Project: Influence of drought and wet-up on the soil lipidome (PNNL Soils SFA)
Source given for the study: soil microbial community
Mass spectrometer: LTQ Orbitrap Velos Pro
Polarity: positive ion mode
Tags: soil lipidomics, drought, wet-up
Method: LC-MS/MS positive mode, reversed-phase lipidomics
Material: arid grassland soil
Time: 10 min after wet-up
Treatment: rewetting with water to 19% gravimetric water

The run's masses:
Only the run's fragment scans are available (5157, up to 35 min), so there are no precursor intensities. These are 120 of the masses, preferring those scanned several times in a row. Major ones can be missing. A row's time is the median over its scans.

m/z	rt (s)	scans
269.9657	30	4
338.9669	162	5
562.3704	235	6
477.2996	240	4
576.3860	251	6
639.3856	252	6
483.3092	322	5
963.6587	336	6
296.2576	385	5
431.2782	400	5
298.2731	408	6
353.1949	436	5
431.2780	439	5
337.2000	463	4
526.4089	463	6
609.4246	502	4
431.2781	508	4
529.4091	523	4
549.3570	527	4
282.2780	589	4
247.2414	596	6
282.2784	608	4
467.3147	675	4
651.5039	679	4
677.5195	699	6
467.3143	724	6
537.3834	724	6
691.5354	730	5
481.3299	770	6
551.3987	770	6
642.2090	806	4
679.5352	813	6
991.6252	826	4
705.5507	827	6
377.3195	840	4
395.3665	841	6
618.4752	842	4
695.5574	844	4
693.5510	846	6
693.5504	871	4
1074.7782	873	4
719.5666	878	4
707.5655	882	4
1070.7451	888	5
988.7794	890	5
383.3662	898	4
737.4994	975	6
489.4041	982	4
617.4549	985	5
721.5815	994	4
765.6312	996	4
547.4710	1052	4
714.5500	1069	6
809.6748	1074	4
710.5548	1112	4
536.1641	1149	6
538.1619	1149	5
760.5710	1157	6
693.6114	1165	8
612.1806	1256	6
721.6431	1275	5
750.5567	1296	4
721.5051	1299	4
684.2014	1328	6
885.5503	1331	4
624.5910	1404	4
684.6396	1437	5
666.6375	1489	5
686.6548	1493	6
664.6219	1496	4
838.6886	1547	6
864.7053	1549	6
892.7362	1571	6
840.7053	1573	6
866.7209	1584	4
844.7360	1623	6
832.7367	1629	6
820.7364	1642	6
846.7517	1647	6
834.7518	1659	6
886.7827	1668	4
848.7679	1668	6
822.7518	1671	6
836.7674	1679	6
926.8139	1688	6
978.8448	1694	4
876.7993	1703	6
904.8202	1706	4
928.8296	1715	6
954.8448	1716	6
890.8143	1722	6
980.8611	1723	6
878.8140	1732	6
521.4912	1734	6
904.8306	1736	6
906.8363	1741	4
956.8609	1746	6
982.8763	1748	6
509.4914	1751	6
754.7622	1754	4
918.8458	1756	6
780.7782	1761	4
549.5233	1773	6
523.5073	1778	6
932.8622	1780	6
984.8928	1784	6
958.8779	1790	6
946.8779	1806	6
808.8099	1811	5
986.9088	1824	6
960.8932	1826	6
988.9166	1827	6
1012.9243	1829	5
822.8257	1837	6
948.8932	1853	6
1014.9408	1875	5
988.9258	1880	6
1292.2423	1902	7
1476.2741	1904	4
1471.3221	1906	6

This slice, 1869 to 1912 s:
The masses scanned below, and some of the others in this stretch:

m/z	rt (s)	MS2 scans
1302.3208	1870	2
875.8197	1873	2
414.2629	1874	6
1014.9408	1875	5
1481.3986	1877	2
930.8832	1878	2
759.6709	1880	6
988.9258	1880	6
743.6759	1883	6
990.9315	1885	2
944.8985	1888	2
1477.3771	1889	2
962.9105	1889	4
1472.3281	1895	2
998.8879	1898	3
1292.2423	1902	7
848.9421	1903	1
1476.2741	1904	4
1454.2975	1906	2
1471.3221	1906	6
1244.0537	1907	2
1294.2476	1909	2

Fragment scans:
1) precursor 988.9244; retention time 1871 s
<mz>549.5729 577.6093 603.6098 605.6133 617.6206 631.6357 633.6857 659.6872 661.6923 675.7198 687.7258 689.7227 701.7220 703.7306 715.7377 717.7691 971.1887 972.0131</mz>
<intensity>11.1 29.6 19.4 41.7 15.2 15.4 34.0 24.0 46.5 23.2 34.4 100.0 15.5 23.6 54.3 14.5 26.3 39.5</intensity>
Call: Best ion formula, uncertain: C63H122NO6+.

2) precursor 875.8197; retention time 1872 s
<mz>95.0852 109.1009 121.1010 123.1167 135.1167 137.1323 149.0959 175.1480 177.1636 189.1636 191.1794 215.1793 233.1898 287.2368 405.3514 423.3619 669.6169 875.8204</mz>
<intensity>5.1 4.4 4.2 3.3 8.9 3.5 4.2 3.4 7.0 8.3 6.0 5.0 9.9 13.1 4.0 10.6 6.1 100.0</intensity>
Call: By mass alone: 149.0959 C10H13O+, 137.1323 C10H17+, 135.1167 C10H15+, 123.1167 C9H15+, 121.1010 C9H13+, 109.1009 C8H13+, 95.0852 C7H11+. No confident formula. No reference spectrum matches.

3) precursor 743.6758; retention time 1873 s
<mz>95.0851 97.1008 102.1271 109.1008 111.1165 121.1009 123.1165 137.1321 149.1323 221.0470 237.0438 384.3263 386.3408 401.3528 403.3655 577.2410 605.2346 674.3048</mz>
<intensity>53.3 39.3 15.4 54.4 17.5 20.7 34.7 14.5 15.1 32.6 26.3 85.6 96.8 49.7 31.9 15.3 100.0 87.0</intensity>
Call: Best ion formula, uncertain: C49H88N2NaO+. A better scan would help confirm this. Estimated probability 0.79.
Peak assignments: 95.0851 C7H11+; 97.1008 C7H13+; 102.1271 C6H16N+; 109.1008 C8H13+; 111.1165 C8H15+; 121.1009 C9H13+; 123.1165 C9H15+; 137.1321 C10H17+; 149.1323 C11H17+; 384.3263 C26H42NO+; 386.3408 C26H44NO+; 401.3528 C26H45N2O+

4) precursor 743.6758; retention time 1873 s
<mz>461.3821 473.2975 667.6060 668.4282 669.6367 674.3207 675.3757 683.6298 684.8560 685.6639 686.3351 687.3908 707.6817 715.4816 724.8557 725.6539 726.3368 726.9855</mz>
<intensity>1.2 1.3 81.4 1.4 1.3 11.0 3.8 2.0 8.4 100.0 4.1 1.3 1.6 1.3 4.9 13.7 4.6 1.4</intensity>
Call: Best ion formula, uncertain: C49H88N2NaO+. A better scan would help confirm this.

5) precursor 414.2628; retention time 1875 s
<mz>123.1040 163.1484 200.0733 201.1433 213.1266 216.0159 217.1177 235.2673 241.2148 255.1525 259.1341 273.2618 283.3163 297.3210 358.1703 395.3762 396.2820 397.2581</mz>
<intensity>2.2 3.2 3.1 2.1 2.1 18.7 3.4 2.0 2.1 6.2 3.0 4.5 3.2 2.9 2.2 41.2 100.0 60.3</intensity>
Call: Best ion formula, uncertain: C25H36NO4+.

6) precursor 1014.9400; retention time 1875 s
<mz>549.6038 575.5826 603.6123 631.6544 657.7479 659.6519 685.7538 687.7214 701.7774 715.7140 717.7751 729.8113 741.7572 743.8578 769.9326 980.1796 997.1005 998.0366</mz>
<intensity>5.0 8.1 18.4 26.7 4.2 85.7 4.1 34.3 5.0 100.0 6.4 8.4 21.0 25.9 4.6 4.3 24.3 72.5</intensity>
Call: Best ion formula, uncertain: C65H124NO6+.

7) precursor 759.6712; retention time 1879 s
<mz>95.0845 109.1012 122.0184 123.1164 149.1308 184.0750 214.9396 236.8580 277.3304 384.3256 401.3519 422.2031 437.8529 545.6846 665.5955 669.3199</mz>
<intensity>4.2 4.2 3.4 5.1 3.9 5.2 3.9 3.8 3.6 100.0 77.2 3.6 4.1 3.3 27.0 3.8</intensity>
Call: By mass alone: 123.1164 C9H15+. Tentative formulas, best first: C44H92N2O5P+ 0.25; C51H87N2O2+ 0.17. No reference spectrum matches.

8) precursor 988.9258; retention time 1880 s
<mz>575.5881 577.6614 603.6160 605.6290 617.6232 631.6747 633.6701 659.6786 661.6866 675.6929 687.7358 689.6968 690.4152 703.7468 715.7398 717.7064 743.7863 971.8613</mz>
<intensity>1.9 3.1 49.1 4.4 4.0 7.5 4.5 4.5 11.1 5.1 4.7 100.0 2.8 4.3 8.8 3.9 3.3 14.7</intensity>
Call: Best ion formula, uncertain: C63H122NO6+.

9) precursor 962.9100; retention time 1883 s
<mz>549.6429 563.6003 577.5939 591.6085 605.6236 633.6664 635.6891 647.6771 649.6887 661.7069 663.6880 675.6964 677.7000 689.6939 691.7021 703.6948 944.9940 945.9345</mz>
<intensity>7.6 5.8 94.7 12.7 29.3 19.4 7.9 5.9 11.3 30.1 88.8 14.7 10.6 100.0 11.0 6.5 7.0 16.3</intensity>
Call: Best ion formula, uncertain: C61H120NO6+. A better scan would help confirm this.

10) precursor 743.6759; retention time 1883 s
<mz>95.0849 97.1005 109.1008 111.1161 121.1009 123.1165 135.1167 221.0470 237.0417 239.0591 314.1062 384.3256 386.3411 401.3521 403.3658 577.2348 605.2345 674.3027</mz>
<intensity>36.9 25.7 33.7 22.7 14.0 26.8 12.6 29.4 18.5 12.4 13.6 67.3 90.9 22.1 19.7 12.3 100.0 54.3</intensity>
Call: By mass alone: 135.1167 C10H15+, 123.1165 C9H15+, 121.1009 C9H13+, 111.1161 C8H15+, 109.1008 C8H13+, 97.1005 C7H13+, 95.0849 C7H11+. No confident formula. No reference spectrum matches.

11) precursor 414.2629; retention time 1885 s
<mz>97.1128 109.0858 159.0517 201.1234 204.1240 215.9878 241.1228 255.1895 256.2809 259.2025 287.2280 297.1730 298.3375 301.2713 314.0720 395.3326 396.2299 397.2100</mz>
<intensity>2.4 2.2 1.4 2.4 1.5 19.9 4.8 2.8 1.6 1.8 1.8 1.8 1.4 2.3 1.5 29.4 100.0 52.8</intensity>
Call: Best ion formula, uncertain: C25H36NO4+.

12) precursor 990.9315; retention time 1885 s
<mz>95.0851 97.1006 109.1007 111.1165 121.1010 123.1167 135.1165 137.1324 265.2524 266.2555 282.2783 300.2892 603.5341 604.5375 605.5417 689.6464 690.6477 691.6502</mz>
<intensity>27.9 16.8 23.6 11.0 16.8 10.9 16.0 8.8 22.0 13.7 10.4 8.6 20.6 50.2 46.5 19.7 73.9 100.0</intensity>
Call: Best ion formula, uncertain: C63H122NO6+. The selected precursor is its M+2 isotope peak. Estimated probability 0.67.

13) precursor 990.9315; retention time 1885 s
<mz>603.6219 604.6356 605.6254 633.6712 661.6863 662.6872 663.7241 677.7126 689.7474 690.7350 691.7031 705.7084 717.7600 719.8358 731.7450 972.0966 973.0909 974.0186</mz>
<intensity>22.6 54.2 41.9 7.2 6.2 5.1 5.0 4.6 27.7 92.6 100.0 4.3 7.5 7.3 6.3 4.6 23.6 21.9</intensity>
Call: The ion is C63H122NO6+. The selected precursor is its M+2 isotope peak.

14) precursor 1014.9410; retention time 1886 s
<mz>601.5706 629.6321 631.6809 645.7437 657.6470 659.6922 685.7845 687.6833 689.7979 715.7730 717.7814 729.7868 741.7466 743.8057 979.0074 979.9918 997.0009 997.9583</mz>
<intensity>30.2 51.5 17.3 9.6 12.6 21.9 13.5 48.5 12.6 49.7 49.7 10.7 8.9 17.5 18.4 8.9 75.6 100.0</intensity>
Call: Best ion formula, uncertain: C65H124NO6+.

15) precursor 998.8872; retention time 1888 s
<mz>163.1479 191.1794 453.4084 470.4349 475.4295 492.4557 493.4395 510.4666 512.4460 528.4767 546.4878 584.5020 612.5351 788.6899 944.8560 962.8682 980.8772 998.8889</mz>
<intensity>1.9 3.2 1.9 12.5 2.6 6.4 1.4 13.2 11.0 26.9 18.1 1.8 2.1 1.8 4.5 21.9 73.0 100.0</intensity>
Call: Precursor loses H2O to 980.8772, 2 H2O to 962.8682. No confident formula. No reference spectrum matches.

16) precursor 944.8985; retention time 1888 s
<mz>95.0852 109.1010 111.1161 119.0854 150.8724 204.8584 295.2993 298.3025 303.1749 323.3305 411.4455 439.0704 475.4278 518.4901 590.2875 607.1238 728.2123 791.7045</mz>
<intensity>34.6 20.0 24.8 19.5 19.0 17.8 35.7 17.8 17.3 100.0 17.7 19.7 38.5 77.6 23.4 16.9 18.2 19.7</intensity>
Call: Best ion formula, uncertain: C61H118NO5+. Estimated probability 0.71.
Peak assignments: 95.0852 C7H11+; 109.1010 C8H13+; 111.1161 C8H15+; 119.0854 C9H11+; 295.2993 C20H39O+; 323.3305 C22H43O+; 475.4278 C35H55+; 518.4901 C34H64NO2+

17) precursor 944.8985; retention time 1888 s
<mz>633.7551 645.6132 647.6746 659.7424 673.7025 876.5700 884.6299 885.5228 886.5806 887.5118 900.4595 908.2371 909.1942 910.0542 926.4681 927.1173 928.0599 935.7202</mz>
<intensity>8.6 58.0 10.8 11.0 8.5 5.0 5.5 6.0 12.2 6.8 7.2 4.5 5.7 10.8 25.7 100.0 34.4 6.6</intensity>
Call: Best ion formula, uncertain: C61H118NO5+.

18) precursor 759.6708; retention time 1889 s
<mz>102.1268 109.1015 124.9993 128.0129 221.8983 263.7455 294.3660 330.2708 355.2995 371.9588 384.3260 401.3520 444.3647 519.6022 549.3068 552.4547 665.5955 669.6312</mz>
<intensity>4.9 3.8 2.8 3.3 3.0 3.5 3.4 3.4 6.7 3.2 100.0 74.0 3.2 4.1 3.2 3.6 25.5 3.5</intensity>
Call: Tentative formulas, best first: C44H92N2O5P+ 0.21. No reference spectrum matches.

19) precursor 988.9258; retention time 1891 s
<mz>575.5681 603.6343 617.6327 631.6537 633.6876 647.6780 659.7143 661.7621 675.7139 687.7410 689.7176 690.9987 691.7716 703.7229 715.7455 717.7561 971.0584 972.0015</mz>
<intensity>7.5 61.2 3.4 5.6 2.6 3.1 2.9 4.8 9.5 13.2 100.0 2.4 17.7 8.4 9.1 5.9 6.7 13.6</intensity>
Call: C63H122NO6+; most likely C63H118O6 as [M+NH4]+. No structure assigned.

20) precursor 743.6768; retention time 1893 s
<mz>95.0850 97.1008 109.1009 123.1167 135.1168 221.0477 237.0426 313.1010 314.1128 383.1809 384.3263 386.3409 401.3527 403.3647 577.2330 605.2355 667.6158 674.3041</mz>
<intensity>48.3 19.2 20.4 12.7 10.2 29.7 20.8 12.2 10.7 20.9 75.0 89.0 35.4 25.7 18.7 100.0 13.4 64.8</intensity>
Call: By mass alone: 135.1168 C10H15+, 123.1167 C9H15+, 109.1009 C8H13+, 97.1008 C7H13+, 95.0850 C7H11+. No confident formula. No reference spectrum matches.

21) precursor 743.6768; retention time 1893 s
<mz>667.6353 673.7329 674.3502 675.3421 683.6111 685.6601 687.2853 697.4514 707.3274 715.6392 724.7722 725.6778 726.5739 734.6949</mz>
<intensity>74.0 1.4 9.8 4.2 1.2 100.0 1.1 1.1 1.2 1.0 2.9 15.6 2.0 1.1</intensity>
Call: Tentative formulas, best first: C44H92N2O4P+ 0.14. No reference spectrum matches.

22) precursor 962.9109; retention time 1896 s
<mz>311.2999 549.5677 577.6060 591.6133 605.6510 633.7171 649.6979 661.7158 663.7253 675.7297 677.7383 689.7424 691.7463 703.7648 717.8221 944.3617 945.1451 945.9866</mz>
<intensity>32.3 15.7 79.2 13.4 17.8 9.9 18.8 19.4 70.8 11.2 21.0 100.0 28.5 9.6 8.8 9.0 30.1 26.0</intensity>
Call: Best ion formula, uncertain: C61H120NO6+.

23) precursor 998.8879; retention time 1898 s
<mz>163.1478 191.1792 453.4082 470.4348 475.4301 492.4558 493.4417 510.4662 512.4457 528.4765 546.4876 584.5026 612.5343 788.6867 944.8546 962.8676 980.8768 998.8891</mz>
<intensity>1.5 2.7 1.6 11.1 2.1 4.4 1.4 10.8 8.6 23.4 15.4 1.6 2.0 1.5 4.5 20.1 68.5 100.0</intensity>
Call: Precursor loses H2O to 980.8768, 2 H2O to 962.8676. No confident formula. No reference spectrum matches.

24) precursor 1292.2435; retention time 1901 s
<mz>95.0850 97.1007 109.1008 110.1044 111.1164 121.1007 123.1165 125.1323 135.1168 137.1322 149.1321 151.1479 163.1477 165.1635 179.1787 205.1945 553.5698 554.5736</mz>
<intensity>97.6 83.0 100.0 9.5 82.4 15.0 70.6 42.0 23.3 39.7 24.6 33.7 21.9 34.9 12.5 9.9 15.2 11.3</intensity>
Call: By mass alone: 165.1635 C12H21+, 163.1477 C12H19+, 151.1479 C11H19+, 149.1321 C11H17+, 137.1322 C10H17+, 135.1168 C10H15+, 125.1323 C9H17+, 123.1165 C9H15+, 121.1007 C9H13+, 111.1164 C8H15+, 109.1008 C8H13+, 97.1007 C7H13+, 95.0850 C7H11+. No confident formula. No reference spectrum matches.

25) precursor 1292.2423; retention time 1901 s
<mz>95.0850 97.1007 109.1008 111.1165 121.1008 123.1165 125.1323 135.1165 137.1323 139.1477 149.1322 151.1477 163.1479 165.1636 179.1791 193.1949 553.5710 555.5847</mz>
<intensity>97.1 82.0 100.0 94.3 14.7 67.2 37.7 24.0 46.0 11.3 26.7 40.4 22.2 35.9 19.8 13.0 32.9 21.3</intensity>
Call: By mass alone: 165.1636 C12H21+, 163.1479 C12H19+, 151.1477 C11H19+, 149.1322 C11H17+, 139.1477 C10H19+, 137.1323 C10H17+, 135.1165 C10H15+, 125.1323 C9H17+, 123.1165 C9H15+, 121.1008 C9H13+, 111.1165 C8H15+, 109.1008 C8H13+, 97.1007 C7H13+, 95.0850 C7H11+. No confident formula. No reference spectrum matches.

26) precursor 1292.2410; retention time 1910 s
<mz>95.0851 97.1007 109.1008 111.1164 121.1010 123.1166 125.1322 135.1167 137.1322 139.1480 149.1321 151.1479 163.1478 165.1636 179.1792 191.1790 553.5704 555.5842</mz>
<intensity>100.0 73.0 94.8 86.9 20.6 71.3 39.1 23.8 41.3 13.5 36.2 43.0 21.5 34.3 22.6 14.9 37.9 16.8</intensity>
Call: By mass alone: 165.1636 C12H21+, 163.1478 C12H19+, 151.1479 C11H19+, 149.1321 C11H17+, 139.1480 C10H19+, 137.1322 C10H17+, 135.1167 C10H15+, 125.1322 C9H17+, 123.1166 C9H15+, 121.1010 C9H13+, 111.1164 C8H15+, 109.1008 C8H13+, 97.1007 C7H13+, 95.0851 C7H11+. No confident formula. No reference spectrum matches.

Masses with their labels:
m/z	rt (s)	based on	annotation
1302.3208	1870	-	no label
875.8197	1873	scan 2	no label
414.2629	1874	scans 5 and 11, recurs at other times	tentatively C25H36NO4+ (perhaps background, or a peak's tail)
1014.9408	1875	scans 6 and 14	tentatively C65H124NO6+
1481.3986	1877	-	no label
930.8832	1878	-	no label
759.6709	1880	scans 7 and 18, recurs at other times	no label (perhaps background, or a peak's tail)
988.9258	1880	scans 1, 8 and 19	probably C63H118O6 [M+NH4]+
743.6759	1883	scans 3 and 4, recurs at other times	tentatively C49H88N2NaO+ (perhaps background, or a peak's tail)
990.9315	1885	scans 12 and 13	perhaps an isotope peak of C63H122NO6+
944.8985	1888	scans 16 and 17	tentatively C61H118NO5+
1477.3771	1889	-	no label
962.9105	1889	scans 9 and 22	tentatively C61H120NO6+
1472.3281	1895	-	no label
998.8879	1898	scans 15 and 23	no label
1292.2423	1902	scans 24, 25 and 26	no label
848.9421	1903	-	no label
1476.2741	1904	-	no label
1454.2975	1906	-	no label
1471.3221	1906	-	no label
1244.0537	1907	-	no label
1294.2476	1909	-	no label